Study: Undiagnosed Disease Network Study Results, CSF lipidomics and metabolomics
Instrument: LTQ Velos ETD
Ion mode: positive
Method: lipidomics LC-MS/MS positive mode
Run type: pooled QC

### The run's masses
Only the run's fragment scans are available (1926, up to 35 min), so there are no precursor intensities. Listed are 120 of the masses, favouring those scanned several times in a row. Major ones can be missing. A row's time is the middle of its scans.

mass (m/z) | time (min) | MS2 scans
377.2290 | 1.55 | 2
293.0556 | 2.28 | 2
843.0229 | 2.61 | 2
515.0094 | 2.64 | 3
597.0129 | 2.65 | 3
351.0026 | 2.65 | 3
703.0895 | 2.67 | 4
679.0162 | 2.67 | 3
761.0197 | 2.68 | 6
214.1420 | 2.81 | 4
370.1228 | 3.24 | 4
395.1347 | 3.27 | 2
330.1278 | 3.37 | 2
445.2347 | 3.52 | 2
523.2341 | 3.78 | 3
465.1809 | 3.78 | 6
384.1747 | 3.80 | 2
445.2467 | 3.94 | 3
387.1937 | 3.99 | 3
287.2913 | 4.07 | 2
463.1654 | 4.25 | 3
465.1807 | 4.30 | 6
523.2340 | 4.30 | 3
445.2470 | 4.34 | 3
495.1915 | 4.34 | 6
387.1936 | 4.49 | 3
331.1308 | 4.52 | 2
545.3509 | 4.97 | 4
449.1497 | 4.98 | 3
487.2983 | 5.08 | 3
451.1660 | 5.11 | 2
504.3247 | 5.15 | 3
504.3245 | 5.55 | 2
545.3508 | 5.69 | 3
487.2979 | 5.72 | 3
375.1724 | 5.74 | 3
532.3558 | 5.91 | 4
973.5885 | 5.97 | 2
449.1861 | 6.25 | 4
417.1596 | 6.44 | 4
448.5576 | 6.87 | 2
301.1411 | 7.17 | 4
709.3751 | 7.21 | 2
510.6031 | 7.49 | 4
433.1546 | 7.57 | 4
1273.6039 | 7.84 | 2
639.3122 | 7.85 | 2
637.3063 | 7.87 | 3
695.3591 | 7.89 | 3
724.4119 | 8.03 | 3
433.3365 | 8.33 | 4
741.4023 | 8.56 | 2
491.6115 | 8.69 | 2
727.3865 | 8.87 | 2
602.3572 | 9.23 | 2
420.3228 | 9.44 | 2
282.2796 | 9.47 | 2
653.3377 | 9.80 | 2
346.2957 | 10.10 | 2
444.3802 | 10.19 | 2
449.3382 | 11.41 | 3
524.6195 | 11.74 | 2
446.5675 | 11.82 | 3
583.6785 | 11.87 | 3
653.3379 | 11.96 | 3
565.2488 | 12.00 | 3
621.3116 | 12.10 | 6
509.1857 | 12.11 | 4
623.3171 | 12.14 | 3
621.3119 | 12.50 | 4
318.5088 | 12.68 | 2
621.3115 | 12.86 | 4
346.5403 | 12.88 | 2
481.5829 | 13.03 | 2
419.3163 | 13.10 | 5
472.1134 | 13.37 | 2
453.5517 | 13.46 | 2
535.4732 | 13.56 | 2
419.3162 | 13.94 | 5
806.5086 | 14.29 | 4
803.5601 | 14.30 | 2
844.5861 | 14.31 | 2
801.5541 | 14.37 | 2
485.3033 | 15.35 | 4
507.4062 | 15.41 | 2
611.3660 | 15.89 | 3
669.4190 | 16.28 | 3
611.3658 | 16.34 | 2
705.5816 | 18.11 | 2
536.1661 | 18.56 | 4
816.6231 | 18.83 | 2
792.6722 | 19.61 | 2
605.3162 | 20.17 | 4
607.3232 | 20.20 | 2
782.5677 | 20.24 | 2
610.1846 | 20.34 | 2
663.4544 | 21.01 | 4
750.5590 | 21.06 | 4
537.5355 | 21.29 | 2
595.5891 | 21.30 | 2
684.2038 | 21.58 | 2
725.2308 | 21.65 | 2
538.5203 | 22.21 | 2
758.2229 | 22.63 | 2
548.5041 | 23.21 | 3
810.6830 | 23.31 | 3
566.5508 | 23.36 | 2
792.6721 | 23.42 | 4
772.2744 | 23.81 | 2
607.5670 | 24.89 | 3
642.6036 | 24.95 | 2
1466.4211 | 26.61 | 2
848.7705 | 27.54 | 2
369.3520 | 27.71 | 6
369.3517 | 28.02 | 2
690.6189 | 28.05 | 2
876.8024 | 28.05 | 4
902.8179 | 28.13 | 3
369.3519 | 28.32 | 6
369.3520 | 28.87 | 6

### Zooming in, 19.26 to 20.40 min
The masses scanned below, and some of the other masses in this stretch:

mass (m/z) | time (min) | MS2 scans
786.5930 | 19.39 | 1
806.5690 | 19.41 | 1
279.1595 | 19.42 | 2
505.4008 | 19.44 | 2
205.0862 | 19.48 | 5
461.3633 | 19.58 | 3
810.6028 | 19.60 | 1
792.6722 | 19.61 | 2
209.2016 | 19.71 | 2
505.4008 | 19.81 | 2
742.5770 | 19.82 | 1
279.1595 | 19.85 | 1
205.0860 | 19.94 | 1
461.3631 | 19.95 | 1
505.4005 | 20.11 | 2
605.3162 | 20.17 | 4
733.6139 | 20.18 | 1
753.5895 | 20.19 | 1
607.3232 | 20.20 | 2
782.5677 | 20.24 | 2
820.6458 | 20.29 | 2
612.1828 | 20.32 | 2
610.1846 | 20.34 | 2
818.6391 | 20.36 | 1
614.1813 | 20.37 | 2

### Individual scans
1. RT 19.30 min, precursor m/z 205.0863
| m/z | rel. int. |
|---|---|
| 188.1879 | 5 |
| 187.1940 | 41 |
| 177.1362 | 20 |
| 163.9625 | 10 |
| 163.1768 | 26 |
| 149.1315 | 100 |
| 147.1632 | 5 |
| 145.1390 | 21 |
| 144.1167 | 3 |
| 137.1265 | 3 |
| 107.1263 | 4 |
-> Composition C12H13O3+; not identified further. A better scan would help confirm this. Some main peaks are unassigned, so the spectrum may be mixed.

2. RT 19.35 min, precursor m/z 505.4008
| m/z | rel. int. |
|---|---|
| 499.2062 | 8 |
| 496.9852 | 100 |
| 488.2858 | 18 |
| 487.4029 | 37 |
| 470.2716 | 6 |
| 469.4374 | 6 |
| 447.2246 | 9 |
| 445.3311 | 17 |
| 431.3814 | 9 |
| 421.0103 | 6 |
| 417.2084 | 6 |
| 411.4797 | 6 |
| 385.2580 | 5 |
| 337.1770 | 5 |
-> Ion formula probably C30H53N2O4+. A better scan would help confirm this. Some main peaks are unassigned, so the spectrum may be mixed.

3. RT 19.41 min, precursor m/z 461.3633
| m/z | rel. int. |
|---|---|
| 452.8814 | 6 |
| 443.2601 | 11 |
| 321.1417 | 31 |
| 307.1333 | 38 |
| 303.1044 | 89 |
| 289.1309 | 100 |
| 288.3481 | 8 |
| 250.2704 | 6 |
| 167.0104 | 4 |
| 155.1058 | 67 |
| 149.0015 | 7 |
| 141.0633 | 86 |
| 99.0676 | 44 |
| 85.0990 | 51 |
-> Composition C29H49O4+; not identified further. A better scan would help confirm this. Some main peaks are unassigned, so the spectrum may be mixed.

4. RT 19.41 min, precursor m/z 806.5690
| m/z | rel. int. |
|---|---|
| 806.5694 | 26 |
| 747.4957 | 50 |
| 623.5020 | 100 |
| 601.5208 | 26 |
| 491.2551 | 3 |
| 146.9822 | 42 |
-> Ion formula probably C44H82NNaO8P+. Confidence 0.73. Class: Glycerophospholipids. A better scan would help confirm this.
Peaks:
- 146.9822 = C2H5NaO4P+
- 601.5208 = C39H69O4+
- 747.4957 = C41H73NaO8P+ loss of C3H9N
- 806.5694 = C44H82NNaO8P+ (precursor)

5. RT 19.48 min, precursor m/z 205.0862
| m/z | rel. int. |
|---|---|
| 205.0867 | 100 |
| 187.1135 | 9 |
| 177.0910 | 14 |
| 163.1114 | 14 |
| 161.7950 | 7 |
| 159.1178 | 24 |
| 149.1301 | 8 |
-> Ion formula probably C12H13O3+. A better scan would help confirm this.

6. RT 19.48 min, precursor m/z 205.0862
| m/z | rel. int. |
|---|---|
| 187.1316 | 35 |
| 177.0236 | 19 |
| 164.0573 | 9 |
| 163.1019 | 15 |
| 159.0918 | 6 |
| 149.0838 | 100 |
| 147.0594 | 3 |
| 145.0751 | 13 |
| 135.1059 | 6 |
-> Composition C12H13O3+; not identified further. A better scan would help confirm this. Some main peaks are unassigned, so the spectrum may be mixed.

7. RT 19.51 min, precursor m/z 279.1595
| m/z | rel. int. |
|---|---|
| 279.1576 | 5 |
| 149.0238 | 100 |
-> Likely formula C16H22O4 ([M+H]+, ion C16H23O4+). Confidence 0.78. Class: Benzene and substituted derivatives.
Possible structures for C16H22O4 [M+H]+ (probability):
- Dibutyl phthalate, CCCCOC(=O)c1ccccc1C(=O)OCCCC: 0.30
- Diisobutyl phthalate, CC(C)COC(=O)c1ccccc1C(=O)OCC(C)C: 0.08
- Octyl hydrogen phthalate, CCCCCCCCOC(=O)c1ccccc1C(=O)O: 0.07
- something else: 0.55
Peaks:
- 149.0238 = C8H5O3+
- 279.1576 = C16H23O4+ (precursor)

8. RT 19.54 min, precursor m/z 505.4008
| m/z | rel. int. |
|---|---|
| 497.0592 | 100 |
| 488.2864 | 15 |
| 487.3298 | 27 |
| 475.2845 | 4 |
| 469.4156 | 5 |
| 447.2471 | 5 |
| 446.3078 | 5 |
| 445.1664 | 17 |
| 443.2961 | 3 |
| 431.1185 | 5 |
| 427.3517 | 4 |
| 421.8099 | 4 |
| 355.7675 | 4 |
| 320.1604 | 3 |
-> Ion formula probably C30H53N2O4+. A better scan would help confirm this. Some main peaks are unassigned, so the spectrum may be mixed.

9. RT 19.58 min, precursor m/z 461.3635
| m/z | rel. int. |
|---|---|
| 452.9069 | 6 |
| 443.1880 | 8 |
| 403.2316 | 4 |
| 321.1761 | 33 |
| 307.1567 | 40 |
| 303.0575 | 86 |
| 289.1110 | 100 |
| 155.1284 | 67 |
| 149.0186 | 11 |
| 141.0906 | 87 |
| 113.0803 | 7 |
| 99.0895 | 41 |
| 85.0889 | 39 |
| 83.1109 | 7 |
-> Composition C29H49O4+; not identified further. A better scan would help confirm this. Some main peaks are unassigned, so the spectrum may be mixed.

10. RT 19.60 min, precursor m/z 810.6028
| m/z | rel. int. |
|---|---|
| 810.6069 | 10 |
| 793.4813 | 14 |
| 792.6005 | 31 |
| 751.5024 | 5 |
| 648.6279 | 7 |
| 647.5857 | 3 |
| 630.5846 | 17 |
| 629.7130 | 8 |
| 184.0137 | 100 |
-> Ion formula probably C46H85NO8P+. Confidence 0.70.
Peaks:
- 630.5846 = C41H76NO3+
- 648.6279 = C42H82NO3+
- 810.6069 = C46H85NO8P+ (precursor)

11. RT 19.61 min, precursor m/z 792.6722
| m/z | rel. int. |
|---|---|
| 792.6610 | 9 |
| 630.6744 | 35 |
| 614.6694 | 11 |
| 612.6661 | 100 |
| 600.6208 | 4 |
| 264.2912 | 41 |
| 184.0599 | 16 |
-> Composition C48H90NO7+; not identified further. A better scan would help confirm this.

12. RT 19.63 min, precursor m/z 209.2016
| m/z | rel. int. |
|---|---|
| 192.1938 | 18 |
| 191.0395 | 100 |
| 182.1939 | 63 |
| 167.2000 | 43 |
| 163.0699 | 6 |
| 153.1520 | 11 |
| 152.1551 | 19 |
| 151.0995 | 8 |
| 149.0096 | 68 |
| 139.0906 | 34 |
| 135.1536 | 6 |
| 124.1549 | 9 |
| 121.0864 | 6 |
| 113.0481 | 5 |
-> Composition C13H25N2+; not identified further. A better scan would help confirm this. Some main peaks are unassigned, so the spectrum may be mixed.

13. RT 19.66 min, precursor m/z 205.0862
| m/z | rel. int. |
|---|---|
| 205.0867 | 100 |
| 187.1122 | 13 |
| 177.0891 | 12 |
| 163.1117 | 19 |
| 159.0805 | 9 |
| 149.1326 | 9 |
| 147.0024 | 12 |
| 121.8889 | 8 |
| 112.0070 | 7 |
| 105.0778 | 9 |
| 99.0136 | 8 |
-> Ion formula probably C12H13O3+. A better scan would help confirm this.

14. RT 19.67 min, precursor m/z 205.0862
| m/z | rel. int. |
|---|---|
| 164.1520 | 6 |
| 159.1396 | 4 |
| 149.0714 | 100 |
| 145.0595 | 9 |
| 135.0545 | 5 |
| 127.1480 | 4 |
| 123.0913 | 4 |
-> Ion formula probably C12H13O3+. A better scan would help confirm this. Some main peaks are unassigned, so the spectrum may be mixed.

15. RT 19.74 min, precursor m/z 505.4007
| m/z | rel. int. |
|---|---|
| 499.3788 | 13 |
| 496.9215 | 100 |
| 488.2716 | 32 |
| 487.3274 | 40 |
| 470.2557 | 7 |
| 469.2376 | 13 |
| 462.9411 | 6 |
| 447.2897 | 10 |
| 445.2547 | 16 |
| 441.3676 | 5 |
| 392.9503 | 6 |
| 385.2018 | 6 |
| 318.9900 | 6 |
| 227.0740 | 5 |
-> Ion formula probably C30H53N2O4+. A better scan would help confirm this. Some main peaks are unassigned, so the spectrum may be mixed.

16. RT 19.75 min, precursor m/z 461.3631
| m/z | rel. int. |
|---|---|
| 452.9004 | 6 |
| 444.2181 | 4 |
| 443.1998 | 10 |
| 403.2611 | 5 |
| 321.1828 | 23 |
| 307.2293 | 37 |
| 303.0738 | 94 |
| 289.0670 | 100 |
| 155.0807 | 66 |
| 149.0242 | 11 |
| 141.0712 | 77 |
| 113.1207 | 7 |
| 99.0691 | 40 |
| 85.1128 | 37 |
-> Ion formula probably C29H49O4+. A better scan would help confirm this. Some main peaks are unassigned, so the spectrum may be mixed.

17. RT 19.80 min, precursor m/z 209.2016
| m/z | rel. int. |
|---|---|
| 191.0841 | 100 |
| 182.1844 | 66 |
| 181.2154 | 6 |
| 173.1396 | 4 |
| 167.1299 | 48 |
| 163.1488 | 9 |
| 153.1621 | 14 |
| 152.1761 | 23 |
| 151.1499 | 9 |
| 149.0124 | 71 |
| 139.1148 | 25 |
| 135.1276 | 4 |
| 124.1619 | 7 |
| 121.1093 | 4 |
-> Composition C13H25N2+; not identified further. A better scan would help confirm this. Some main peaks are unassigned, so the spectrum may be mixed.

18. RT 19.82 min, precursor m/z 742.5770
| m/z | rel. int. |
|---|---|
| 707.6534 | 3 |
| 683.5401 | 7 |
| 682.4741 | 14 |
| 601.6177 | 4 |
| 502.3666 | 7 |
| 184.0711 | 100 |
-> Ion formula probably C42H81NO7P+.

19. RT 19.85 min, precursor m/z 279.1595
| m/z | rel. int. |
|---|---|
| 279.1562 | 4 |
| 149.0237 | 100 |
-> Likely formula C16H22O4 ([M+H]+, ion C16H23O4+). Confidence 0.78. Class: Benzene and substituted derivatives.
Possible structures for C16H22O4 [M+H]+ (probability):
- Dibutyl phthalate, CCCCOC(=O)c1ccccc1C(=O)OCCCC: 0.30
- Diisobutyl phthalate, CC(C)COC(=O)c1ccccc1C(=O)OCC(C)C: 0.07
- Octyl hydrogen phthalate, CCCCCCCCOC(=O)c1ccccc1C(=O)O: 0.07
- something else: 0.56
Peaks:
- 149.0237 = C8H5O3+

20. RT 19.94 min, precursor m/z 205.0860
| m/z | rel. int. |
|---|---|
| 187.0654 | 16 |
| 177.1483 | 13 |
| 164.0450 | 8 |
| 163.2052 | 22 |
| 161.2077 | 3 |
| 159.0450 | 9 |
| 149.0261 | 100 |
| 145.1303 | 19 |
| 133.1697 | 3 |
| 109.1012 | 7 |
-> Ion formula probably C12H13O3+. A better scan would help confirm this. Some main peaks are unassigned, so the spectrum may be mixed.

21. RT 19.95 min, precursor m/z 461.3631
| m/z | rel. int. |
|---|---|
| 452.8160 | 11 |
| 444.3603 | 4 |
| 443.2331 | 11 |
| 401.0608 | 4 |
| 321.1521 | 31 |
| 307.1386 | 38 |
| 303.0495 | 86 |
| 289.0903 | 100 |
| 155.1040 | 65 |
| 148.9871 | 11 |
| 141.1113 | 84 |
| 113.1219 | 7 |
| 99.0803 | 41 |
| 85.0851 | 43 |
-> Composition C29H49O4+; not identified further. A better scan would help confirm this. Some main peaks are unassigned, so the spectrum may be mixed.

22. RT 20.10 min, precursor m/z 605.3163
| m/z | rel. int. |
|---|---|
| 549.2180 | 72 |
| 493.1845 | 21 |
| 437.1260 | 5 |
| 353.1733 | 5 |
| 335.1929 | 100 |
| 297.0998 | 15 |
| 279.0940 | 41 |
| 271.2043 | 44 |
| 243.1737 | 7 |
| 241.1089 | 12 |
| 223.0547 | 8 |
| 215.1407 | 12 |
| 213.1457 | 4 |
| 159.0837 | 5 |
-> Composition C33H51O6P2+; not identified further. A better scan would help confirm this.

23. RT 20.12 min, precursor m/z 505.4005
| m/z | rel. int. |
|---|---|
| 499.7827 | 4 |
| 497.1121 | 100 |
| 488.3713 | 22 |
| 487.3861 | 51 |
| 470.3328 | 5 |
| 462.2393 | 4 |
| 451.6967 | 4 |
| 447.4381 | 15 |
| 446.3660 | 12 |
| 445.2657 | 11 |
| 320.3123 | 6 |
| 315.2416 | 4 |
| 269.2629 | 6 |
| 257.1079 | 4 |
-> Ion formula probably C30H53N2O4+.

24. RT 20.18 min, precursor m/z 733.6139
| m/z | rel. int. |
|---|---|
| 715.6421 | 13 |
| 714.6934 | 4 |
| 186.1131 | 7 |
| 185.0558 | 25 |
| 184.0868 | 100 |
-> Ion formula probably C42H86O7P+. A better scan would help confirm this. Confidence 0.70.

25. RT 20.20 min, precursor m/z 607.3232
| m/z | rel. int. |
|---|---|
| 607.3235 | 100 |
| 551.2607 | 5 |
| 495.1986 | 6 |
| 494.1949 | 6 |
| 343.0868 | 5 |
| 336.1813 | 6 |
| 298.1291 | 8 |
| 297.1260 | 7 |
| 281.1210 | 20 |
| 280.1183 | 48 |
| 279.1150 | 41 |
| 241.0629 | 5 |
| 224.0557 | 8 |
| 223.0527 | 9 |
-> Ion formula probably C33H51O6P2+. What was isolated is the M+2 isotope of that ion.

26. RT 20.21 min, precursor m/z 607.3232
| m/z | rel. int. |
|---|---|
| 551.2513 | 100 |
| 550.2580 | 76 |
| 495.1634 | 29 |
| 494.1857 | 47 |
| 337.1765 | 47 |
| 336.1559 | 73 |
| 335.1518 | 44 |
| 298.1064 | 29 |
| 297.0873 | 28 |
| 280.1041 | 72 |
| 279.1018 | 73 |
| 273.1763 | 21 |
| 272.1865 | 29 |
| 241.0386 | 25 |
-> Ion formula probably C33H51O6P2+. What was isolated is the M+2 isotope of that ion.

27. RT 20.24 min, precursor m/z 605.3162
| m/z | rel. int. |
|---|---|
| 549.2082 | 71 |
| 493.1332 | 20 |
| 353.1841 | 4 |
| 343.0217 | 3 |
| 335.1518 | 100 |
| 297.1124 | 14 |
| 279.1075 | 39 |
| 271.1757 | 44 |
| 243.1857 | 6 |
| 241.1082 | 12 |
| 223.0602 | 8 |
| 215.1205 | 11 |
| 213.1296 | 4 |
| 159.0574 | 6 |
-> Composition C33H51O6P2+; not identified further. A better scan would help confirm this.

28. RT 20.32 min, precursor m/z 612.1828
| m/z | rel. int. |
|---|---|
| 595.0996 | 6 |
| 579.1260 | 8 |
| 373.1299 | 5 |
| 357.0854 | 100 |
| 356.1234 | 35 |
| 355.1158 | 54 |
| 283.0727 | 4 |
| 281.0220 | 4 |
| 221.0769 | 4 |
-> Likely siloxane background ion. A better scan would help confirm this. Confidence 0.93.

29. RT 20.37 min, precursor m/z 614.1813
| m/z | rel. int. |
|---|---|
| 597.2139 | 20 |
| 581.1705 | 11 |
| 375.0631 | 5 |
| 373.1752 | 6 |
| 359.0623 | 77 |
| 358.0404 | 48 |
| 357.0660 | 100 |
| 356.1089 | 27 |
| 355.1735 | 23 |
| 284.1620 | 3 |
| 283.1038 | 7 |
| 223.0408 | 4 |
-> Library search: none. Formula candidates: C29H32N3O10S+, score 0.11.

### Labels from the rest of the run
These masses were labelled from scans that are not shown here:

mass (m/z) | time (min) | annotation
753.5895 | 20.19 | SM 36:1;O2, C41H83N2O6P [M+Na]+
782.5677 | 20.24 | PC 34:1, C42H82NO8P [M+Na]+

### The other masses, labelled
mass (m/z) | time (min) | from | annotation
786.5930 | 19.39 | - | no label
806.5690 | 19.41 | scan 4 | tentatively C44H82NNaO8P+
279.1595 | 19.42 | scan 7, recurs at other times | probably C16H22O4 [M+H]+ (perhaps background, or a peak's tail)
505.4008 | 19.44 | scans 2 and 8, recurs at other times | tentatively C30H53N2O4+ (the spectrum may be mixed) (perhaps background, or a peak's tail)
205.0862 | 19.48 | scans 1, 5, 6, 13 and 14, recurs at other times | probably C12H13O3+ (the spectrum may be mixed) (perhaps background, or a peak's tail)
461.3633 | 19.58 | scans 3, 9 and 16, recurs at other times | probably C29H49O4+ (the spectrum may be mixed) (perhaps background, or a peak's tail)
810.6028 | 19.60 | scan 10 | tentatively C46H85NO8P+
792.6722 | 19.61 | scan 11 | probably C48H90NO7+
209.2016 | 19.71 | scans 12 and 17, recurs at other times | probably C13H25N2+ (the spectrum may be mixed) (perhaps background, or a peak's tail)
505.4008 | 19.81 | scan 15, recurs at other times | tentatively C30H53N2O4+ (the spectrum may be mixed) (perhaps background, or a peak's tail)
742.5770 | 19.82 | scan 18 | tentatively C42H81NO7P+
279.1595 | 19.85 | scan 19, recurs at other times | probably C16H22O4 [M+H]+ (perhaps background, or a peak's tail)
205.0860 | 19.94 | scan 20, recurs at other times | tentatively C12H13O3+ (the spectrum may be mixed) (perhaps background, or a peak's tail)
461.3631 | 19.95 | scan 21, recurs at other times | probably C29H49O4+ (the spectrum may be mixed) (perhaps background, or a peak's tail)
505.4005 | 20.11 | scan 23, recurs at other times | tentatively C30H53N2O4+ (perhaps background, or a peak's tail)
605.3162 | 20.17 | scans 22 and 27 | probably C33H51O6P2+
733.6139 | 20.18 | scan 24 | tentatively C42H86O7P+
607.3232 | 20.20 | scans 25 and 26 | perhaps an isotope peak of C33H51O6P2+
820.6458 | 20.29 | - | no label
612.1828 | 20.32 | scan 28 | probably a siloxane background ion
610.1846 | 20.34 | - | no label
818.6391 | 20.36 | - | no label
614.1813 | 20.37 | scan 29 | no label